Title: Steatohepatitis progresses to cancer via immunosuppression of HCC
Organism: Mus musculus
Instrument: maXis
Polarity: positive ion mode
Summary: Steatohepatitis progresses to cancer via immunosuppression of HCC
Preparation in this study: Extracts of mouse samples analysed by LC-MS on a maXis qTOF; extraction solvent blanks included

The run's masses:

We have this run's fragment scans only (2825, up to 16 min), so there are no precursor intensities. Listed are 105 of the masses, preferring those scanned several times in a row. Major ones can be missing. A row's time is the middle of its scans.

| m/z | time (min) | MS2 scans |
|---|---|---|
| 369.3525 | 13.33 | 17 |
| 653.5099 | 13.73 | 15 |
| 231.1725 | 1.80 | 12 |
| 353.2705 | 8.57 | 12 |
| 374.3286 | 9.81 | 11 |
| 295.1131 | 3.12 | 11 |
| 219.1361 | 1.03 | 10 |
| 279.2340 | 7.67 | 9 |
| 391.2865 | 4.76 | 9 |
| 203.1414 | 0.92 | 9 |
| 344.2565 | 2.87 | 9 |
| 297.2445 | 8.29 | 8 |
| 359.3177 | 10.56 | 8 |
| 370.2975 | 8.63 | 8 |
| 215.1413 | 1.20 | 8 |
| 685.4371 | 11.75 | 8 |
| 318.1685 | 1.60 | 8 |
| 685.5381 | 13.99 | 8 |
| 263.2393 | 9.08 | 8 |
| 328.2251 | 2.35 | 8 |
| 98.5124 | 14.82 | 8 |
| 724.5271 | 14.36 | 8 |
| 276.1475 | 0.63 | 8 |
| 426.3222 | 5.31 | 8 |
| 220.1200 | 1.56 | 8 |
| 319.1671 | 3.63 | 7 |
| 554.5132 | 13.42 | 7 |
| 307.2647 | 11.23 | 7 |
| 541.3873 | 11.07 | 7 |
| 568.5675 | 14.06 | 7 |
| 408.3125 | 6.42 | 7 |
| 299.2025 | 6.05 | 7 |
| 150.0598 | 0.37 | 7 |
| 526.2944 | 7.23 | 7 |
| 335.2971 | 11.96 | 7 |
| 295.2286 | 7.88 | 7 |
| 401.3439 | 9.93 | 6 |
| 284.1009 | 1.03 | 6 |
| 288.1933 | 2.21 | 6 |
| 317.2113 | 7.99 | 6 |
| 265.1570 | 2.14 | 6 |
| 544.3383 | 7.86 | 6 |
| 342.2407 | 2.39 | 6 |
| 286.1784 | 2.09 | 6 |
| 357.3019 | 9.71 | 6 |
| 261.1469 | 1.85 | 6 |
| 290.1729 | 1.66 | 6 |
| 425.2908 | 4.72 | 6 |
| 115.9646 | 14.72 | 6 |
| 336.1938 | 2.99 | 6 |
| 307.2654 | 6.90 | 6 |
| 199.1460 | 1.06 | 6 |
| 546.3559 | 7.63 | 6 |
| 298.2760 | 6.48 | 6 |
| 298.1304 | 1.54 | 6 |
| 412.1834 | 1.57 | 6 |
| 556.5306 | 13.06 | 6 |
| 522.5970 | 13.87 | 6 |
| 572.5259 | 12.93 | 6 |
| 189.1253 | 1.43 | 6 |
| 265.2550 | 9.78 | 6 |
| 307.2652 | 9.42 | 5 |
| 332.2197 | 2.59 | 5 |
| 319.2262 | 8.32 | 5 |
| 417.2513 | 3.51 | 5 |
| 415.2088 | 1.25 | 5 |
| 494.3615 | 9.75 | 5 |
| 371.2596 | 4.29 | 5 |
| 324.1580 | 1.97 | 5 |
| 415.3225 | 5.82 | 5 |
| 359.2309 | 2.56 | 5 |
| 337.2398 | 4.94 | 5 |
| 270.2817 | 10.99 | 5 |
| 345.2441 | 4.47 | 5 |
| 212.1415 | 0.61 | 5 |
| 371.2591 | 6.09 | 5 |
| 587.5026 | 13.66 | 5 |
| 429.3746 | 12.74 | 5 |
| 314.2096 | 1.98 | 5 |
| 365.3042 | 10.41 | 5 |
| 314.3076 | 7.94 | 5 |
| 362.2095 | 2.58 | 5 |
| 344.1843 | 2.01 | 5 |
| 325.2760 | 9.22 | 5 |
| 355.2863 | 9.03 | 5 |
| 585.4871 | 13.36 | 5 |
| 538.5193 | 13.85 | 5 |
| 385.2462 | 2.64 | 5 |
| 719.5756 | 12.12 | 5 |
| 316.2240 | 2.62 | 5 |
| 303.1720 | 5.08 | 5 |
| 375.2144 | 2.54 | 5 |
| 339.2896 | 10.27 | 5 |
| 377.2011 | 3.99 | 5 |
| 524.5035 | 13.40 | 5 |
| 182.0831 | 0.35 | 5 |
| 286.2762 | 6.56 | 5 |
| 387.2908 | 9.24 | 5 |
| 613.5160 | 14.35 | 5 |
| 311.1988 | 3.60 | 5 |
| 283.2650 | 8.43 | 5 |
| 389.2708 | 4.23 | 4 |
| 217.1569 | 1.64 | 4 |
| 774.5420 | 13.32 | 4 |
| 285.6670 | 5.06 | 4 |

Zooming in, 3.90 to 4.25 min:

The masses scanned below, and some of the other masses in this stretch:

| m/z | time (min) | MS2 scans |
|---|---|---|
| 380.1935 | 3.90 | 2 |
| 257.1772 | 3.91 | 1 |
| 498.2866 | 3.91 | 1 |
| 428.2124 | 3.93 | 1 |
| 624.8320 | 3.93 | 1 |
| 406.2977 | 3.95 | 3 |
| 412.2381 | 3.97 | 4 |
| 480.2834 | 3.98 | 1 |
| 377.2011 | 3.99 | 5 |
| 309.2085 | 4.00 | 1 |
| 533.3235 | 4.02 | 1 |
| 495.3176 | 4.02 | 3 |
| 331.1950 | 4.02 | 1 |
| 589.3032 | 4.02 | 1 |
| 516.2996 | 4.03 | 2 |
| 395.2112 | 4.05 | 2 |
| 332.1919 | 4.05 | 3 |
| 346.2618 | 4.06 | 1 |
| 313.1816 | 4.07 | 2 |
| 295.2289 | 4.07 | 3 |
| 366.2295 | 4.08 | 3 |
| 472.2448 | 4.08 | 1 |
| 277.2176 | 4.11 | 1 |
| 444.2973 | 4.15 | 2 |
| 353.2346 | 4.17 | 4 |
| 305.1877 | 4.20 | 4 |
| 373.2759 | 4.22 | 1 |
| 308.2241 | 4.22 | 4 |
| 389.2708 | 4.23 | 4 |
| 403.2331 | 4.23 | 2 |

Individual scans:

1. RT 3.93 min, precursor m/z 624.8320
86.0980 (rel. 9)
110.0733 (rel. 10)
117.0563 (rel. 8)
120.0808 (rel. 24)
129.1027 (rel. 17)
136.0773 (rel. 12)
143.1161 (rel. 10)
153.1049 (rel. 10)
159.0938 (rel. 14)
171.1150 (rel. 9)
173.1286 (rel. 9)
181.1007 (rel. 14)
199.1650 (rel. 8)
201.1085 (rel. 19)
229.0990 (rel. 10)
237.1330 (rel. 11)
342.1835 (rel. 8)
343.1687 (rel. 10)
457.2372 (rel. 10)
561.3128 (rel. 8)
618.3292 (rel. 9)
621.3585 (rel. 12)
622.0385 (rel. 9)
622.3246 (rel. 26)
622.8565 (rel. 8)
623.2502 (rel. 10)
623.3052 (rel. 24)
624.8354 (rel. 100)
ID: Fragments with one fitting formula: 153.1049 C8H13N2O+, 86.0980 C5H12N+. Often a marker: 86.0980 (leucine or isoleucine immonium); isomers are possible.

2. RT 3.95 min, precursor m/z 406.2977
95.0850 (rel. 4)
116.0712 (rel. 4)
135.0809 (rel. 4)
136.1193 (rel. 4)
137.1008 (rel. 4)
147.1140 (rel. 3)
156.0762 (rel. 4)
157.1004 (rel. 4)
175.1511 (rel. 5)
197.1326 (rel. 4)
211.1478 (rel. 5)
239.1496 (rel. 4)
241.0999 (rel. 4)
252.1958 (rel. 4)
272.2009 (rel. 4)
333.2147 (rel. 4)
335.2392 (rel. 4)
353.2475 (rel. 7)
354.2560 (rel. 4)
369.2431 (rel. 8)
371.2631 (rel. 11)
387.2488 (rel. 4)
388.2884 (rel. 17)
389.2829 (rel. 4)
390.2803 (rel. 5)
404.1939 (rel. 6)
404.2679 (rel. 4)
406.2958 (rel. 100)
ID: Tentative composition C24H40NO4+.
Candidates, with the chance of each:
- 0.13 3,12-Diketocholanic acid, CC(CCC(=O)O)C1CCC2C3CCC4CC(=O)CCC4(C)C3CC(=O)C12C as [M+NH4]+
- 0.07 3,7-Diketocholanic acid, CC(CCC(=O)O)C1CCC2C3C(=O)CC4CC(=O)CCC4(C)C3CCC12C as [M+NH4]+
- 0.05 CC(CCC(=O)O)C1CCC2C3C(O)CC4CC(N)CCC4(C)C3CC(=O)C12C as [M+H]+
- 0.75 other
Peaks:
- 95.0850 C7H11+
- 116.0712 C5H10NO2+
- 135.0809 C9H11O+
- 157.1004 C12H13+
- 175.1511 C13H19+
- 197.1326 C15H17+
- 211.1478 C16H19+
- 252.1958 C15H26NO2+
- 272.2009 C18H26NO+
- 335.2392 C24H31O+
- 353.2475 C24H33O2+
- 371.2631 C24H35O3+
- 388.2884 C24H38NO3+
- 406.2958 C24H40NO4+ precursor

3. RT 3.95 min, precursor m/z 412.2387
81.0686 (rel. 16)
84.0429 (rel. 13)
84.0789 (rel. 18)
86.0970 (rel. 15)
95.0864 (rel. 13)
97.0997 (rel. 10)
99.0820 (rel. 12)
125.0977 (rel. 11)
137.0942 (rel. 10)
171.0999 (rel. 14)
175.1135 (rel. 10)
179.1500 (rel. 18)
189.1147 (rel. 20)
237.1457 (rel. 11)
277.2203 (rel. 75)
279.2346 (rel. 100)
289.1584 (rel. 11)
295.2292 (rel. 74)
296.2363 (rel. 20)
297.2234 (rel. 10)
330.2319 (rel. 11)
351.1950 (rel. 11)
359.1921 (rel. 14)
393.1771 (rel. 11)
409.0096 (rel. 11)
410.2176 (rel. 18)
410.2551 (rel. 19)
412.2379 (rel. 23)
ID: Fragments with one fitting formula: 86.0970 C5H12N+.

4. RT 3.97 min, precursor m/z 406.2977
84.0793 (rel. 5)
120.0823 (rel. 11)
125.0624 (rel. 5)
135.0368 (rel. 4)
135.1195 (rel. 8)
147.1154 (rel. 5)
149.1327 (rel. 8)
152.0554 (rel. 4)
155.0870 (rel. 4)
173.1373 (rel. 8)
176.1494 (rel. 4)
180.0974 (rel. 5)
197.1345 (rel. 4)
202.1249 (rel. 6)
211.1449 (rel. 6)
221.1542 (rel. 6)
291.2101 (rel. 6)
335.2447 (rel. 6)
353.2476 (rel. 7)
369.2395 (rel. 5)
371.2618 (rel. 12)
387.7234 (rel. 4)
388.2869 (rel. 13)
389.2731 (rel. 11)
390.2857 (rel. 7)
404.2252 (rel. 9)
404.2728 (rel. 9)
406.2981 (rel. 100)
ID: Tentative composition C24H40NO4+.

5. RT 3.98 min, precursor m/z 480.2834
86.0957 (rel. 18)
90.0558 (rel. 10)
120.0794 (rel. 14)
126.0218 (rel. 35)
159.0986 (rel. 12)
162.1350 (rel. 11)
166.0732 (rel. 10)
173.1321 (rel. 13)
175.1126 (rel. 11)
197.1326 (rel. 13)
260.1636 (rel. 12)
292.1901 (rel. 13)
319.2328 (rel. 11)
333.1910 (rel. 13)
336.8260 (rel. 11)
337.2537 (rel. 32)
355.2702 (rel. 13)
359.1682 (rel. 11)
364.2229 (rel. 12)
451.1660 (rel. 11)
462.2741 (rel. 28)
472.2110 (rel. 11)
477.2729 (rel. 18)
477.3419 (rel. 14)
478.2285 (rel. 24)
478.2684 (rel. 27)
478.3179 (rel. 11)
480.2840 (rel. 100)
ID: Tentative composition C26H42NO5S+. A better scan would help confirm this.
Peaks:
- 86.0957 C5H12N+
- 90.0558 C3H8NO2+
- 126.0218 C2H8NO3S+
- 166.0732 C5H12NO5+
- 173.1321 C13H17+
- 175.1126 C12H15O+
- 197.1326 C15H17+
- 292.1901 C17H26NO3+
- 319.2328 C17H35O3S+
- 333.1910 C20H29O2S+
- 337.2537 C24H33O+
- 355.2702 C21H39O2S+
- 462.2741 C26H40NO4S+
- 480.2840 C26H42NO5S+ precursor

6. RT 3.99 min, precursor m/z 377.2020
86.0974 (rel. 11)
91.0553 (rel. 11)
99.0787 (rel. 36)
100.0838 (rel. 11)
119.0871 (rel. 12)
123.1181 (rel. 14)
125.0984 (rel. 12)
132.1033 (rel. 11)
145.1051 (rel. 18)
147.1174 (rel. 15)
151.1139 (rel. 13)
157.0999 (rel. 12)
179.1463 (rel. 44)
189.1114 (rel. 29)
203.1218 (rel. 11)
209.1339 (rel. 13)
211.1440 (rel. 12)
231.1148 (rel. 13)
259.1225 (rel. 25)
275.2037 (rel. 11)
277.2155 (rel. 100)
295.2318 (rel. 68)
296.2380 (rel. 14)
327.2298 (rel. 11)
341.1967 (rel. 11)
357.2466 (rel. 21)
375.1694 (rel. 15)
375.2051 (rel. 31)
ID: Fragments with one fitting formula: 125.0984 C8H13O+, 123.1181 C9H15+, 86.0974 C5H12N+.

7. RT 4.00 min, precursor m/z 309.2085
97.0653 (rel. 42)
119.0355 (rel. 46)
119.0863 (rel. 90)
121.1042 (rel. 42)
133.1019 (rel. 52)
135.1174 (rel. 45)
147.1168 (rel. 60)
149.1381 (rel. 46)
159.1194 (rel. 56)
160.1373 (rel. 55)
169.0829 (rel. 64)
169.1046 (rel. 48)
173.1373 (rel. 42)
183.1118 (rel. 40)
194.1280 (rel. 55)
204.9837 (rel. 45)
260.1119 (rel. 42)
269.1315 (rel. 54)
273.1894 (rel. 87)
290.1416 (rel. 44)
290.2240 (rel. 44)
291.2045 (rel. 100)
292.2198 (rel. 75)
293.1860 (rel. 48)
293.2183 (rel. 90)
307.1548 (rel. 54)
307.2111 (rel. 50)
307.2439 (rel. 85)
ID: Tentative composition C18H29O4+. A better scan would help confirm this. Some main peaks are unassigned, so the spectrum may be mixed.

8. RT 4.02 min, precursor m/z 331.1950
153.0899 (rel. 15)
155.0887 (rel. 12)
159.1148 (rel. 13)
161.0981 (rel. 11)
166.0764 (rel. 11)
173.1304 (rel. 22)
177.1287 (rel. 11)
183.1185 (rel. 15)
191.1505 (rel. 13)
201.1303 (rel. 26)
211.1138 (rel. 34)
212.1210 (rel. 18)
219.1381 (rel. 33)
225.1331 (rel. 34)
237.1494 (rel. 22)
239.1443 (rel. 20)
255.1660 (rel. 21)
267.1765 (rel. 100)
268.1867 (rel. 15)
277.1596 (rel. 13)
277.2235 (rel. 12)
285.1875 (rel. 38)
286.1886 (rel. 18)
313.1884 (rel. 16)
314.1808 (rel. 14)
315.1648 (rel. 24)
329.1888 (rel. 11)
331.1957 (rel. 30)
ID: C20H27O4+; most likely C20H26O4 as [M+H]+. No structure assigned. A better scan would help confirm this.
Peaks:
- 161.0981 C11H13O+
- 177.1287 C12H17O+
- 183.1185 C14H15+
- 201.1303 C14H17O+
- 211.1138 C15H15O+
- 219.1381 C14H19O2+
- 237.1494 C14H21O3+
- 239.1443 C17H19O+
- 267.1765 C19H23O+
- 277.1596 C20H21O+
- 285.1875 C19H25O2+

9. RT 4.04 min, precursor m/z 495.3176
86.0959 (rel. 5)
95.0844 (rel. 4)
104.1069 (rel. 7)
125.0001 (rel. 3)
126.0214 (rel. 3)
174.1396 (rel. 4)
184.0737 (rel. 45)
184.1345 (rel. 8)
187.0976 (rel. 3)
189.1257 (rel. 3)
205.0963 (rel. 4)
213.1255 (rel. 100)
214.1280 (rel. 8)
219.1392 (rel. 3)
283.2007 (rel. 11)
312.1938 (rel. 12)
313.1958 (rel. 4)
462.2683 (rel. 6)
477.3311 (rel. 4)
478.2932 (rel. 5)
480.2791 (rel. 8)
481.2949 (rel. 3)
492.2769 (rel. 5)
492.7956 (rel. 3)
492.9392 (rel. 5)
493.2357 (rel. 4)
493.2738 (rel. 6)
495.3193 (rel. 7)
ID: Fragments with one fitting formula: 104.1069 C5H14NO+, 86.0959 C5H12N+.

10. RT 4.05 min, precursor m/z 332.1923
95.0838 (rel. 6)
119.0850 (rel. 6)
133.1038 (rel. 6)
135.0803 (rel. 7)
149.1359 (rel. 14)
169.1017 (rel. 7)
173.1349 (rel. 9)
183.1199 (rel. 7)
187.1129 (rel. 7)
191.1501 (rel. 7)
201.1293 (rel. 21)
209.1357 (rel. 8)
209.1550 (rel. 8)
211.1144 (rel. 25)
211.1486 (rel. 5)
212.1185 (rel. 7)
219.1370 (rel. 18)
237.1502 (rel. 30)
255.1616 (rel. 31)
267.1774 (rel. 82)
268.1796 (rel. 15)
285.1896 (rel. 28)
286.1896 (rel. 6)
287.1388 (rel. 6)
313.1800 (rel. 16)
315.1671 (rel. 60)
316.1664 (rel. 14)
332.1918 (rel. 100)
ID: Tentative composition C20H27O4+. What was isolated is the M+1 isotope of that ion.

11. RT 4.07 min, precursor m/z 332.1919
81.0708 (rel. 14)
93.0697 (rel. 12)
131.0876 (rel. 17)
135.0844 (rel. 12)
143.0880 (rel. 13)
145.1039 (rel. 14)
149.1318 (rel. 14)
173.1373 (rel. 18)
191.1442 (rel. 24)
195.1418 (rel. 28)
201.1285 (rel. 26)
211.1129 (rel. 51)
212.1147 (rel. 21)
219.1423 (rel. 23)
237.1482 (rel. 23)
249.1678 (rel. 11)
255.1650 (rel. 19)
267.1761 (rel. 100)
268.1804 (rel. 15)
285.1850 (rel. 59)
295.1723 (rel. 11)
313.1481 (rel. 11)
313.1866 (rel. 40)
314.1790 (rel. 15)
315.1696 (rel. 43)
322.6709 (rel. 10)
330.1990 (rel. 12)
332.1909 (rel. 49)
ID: Tentative composition C20H27O4+. What was isolated is the M+1 isotope of that ion.

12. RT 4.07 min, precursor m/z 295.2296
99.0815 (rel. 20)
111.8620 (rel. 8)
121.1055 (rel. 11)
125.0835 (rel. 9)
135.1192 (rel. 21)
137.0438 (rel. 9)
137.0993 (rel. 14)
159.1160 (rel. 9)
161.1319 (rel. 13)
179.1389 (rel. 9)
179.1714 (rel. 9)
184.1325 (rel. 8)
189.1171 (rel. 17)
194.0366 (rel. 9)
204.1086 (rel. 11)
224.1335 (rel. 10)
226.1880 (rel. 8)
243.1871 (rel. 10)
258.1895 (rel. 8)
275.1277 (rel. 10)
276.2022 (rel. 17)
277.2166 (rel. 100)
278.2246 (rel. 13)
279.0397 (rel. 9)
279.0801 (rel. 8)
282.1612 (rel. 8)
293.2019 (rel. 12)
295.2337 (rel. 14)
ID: Tentative composition C18H31O3+.
Peaks:
- 99.0815 C6H11O+
- 135.1192 C10H15+
- 159.1160 C12H15+
- 161.1319 C12H17+
- 277.2166 C18H29O2+

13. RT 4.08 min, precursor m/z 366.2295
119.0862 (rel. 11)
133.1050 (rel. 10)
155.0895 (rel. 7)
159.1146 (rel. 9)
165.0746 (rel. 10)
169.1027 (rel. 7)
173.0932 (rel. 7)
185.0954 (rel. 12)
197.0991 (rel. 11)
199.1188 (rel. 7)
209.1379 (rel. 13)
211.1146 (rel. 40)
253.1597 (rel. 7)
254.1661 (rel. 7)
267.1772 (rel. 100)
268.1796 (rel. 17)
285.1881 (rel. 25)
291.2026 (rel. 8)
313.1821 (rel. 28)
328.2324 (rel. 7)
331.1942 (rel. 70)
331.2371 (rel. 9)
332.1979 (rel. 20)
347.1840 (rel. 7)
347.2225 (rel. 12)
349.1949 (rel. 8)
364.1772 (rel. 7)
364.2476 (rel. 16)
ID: Tentative composition C20H32NO5+.
Peaks:
- 119.0862 C9H11+
- 169.1027 C13H13+
- 185.0954 C13H13O+
- 197.0991 C14H13O+
- 209.1379 C9H21O5+
- 253.1597 C18H21O+
- 267.1772 C19H23O+
- 285.1881 C19H25O2+
- 313.1821 C20H25O3+
- 331.1942 C20H27O4+

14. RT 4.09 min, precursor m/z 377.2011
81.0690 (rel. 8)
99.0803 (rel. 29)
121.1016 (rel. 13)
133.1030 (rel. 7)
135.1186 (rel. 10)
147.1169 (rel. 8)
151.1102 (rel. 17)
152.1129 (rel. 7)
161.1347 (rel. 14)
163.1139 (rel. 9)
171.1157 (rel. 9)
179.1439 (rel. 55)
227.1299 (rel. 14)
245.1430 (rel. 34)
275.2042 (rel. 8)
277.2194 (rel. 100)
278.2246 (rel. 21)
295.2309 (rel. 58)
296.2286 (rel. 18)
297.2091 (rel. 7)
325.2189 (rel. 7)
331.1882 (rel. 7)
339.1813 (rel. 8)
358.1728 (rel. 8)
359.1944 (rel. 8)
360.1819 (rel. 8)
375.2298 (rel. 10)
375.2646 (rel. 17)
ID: Fragments with one fitting formula: 135.1186 C10H15+. Formula candidates: C21H30ClN2O2+ 0.22.

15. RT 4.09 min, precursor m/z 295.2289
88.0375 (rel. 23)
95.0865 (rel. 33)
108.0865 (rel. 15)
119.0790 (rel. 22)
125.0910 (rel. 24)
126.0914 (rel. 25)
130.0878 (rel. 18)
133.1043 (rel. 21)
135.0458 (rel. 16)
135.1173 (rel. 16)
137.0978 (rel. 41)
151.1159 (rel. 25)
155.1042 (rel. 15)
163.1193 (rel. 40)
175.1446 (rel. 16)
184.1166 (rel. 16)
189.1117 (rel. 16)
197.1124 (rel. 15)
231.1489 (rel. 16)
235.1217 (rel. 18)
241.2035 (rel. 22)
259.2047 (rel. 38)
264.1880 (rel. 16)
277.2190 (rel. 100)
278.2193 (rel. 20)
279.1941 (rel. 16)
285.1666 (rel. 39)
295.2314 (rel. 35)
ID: Tentative composition C18H31O3+. Some main peaks are unassigned, so the spectrum may be mixed.

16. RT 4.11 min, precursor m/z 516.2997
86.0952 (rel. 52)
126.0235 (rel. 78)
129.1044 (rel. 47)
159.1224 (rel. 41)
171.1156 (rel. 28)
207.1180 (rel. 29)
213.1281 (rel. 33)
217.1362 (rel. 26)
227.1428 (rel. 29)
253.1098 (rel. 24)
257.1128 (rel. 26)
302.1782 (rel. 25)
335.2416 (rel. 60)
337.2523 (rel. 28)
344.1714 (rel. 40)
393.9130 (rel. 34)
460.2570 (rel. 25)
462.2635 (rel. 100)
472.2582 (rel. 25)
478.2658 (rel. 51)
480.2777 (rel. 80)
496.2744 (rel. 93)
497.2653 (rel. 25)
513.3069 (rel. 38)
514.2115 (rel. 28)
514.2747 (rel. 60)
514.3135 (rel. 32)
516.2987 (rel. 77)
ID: Tentative composition C26H46NO7S+.
Candidates for C26H45NO7S [M+H]+, with the chance of each:
- 0.06 CC(CCC(=O)NCCS(=O)(=O)O)C1CCC2C3(O)CCC4CC(O)CCC4(C)C3CC(O)C12C
- 0.04 taurohyocholic acid, CC(CCC(=O)NCCS(=O)(=O)O)C1CCC2C3C(O)C(O)C4CC(O)CCC4(C)C3CCC12C
- 0.04 CC(CCC(=O)NCCS(=O)(=O)O)C1CCC2C3CC(O)C4CC(O)CCC4(C)C3CC(O)C12C
- 0.86 other
Peaks:
- 86.0952 C5H12N+
- 126.0235 C2H8NO3S+
- 159.1224 C9H19S+
- 207.1180 C16H15+
- 213.1281 C15H17O+
- 227.1428 C16H19O+
- 302.1782 C15H28NO3S+
- 337.2523 C24H33O+
- 344.1714 C16H26NO7+
- 480.2777 C26H42NO5S+
- 516.2987 C26H46NO7S+ precursor

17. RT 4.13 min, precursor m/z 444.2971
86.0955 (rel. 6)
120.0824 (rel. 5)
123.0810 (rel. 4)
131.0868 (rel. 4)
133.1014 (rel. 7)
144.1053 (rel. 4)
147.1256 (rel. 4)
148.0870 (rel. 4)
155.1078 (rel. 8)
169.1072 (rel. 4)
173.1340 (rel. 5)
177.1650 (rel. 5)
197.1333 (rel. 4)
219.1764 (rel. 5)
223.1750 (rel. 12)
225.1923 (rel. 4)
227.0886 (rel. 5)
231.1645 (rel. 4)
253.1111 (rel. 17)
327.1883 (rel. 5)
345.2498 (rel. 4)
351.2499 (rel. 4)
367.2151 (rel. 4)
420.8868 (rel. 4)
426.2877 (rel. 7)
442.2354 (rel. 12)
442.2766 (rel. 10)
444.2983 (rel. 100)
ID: Mass differences fit H2O to 426.2877. Fragments with one fitting formula: 147.1256 C5H15N4O+, 86.0955 C5H12N+. Often a marker: 86.0955 (leucine or isoleucine immonium); isomers are possible.

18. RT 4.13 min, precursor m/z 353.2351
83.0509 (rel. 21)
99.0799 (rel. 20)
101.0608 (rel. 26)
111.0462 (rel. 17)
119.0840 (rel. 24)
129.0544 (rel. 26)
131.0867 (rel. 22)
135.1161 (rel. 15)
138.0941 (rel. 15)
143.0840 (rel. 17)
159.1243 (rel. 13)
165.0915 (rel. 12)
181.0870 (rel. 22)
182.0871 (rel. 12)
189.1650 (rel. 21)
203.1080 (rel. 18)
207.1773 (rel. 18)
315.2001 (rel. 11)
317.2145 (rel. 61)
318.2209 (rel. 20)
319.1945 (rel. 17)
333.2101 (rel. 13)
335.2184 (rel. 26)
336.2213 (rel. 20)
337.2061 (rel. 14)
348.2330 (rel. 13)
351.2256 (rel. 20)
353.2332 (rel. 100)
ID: Tentative composition C20H33O5+.
Candidates for C20H32O5 [M+H]+, with the chance of each:
- 0.10 15-keto Prostaglandin E1, CCCCCC(=O)C=CC1C(O)CC(=O)C1CCCCCCC(=O)O
- 0.04 Prostaglandin H2, CCCCCC(O)C=CC1C2CC(OO2)C1CC=CCCCC(=O)O
- 0.86 other
Peaks:
- 83.0509 C5H7O+
- 99.0799 C6H11O+
- 101.0608 C5H9O2+
- 111.0462 C6H7O2+
- 129.0544 C6H9O3+
- 131.0867 C10H11+
- 135.1161 C10H15+
- 165.0915 C10H13O2+
- 181.0870 C10H13O3+
- 189.1650 C14H21+
- 207.1773 C14H23O+
- 317.2145 C20H29O3+
- 319.1945 C19H27O4+
- 337.2061 C19H29O5+
- 353.2332 C20H33O5+ precursor

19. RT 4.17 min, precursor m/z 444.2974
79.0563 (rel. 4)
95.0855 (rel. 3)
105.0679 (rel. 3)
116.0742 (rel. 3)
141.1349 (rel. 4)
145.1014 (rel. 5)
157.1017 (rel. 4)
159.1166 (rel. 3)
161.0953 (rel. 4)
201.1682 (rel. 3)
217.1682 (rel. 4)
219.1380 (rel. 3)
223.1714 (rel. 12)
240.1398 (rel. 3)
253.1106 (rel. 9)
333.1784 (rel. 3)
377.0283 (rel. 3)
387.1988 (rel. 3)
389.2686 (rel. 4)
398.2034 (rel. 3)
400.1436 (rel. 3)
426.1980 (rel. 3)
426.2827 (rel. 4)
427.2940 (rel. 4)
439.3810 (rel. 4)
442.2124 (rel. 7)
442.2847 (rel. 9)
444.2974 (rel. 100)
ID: Fragments with one fitting formula: 79.0563 C6H7+. Formula candidates: C23H42NO7+ 0.23.

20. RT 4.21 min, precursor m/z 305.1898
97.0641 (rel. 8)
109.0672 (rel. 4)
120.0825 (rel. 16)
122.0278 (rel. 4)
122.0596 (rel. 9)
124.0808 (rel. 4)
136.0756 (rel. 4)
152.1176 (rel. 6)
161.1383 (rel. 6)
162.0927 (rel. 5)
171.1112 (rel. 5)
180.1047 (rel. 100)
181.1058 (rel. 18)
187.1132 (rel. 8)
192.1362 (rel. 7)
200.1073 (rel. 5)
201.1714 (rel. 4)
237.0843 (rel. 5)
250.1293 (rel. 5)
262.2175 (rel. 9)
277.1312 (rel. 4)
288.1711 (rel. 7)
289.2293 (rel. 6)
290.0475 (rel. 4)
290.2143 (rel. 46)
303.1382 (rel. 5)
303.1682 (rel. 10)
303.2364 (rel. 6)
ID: Tentative composition C17H25N2O3+. A better scan would help confirm this.
Peaks:
- 97.0641 C6H9O+
- 109.0672 C7H9O+
- 120.0825 C8H10N+
- 122.0596 C7H8NO+
- 136.0756 C8H10NO+
- 162.0927 C10H12NO+
- 180.1047 C10H14NO2+
- 187.1132 C13H15O+
- 200.1073 C13H14NO+

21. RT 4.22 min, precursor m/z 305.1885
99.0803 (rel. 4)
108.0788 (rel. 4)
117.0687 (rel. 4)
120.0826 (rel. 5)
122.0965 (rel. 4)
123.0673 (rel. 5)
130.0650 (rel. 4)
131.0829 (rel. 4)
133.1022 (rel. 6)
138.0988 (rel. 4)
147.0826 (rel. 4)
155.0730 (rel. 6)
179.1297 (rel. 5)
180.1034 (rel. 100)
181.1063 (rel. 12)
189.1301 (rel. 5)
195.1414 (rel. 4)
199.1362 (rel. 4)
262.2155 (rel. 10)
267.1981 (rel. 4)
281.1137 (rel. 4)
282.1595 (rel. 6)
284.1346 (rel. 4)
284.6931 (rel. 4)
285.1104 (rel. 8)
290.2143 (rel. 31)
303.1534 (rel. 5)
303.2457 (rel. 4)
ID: Tentative composition C17H25N2O3+. A better scan would help confirm this.
Peaks:
- 120.0826 C8H10N+
- 122.0965 C8H12N+
- 131.0829 C5H11N2O2+
- 133.1022 C10H13+
- 180.1034 C10H14NO2+
- 189.1301 C13H17O+

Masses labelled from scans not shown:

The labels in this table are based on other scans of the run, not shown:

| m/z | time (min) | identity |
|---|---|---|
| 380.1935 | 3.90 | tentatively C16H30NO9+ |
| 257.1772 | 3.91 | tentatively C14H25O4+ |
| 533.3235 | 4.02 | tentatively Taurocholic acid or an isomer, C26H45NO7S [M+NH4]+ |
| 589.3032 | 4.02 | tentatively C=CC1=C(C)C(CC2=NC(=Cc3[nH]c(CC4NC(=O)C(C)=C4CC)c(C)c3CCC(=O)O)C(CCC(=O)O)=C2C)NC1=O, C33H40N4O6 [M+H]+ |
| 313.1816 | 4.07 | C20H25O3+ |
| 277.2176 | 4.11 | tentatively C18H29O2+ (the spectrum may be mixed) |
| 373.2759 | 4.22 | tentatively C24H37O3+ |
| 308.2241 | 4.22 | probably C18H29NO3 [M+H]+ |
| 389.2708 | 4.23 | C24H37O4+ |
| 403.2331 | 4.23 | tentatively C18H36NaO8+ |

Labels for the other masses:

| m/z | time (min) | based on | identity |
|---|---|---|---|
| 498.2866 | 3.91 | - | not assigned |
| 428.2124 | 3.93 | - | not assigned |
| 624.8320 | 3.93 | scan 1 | not assigned |
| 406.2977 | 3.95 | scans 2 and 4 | tentatively C24H40NO4+ |
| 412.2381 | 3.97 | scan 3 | not assigned |
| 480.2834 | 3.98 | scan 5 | tentatively C26H42NO5S+ |
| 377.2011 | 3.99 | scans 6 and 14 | not assigned |
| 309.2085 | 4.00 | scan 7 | tentatively C18H29O4+ (the spectrum may be mixed) |
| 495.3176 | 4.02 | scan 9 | not assigned |
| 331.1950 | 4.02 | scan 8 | probably C20H26O4 [M+H]+ |
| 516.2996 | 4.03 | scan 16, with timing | probably [M+H]+ of the molecule that gives 533.3235 (tentatively Taurocholic acid or an isomer) |
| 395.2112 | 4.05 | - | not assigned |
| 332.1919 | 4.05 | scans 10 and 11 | perhaps an isotope peak of C20H27O4+ |
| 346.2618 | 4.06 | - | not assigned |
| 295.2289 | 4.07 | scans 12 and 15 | tentatively C18H31O3+ |
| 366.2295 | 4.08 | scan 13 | tentatively C20H32NO5+ |
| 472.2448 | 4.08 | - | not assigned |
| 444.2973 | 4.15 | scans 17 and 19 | not assigned |
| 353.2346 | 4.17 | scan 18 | tentatively C20H33O5+ |
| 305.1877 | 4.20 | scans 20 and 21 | tentatively C17H25N2O3+ |

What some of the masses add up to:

- At 4.02 min, 2 masses probably come from one molecule, tentatively Taurocholic acid or an isomer (C26H45NO7S): 533.3235 [M+NH4]+ and 516.2996 [M+H]+.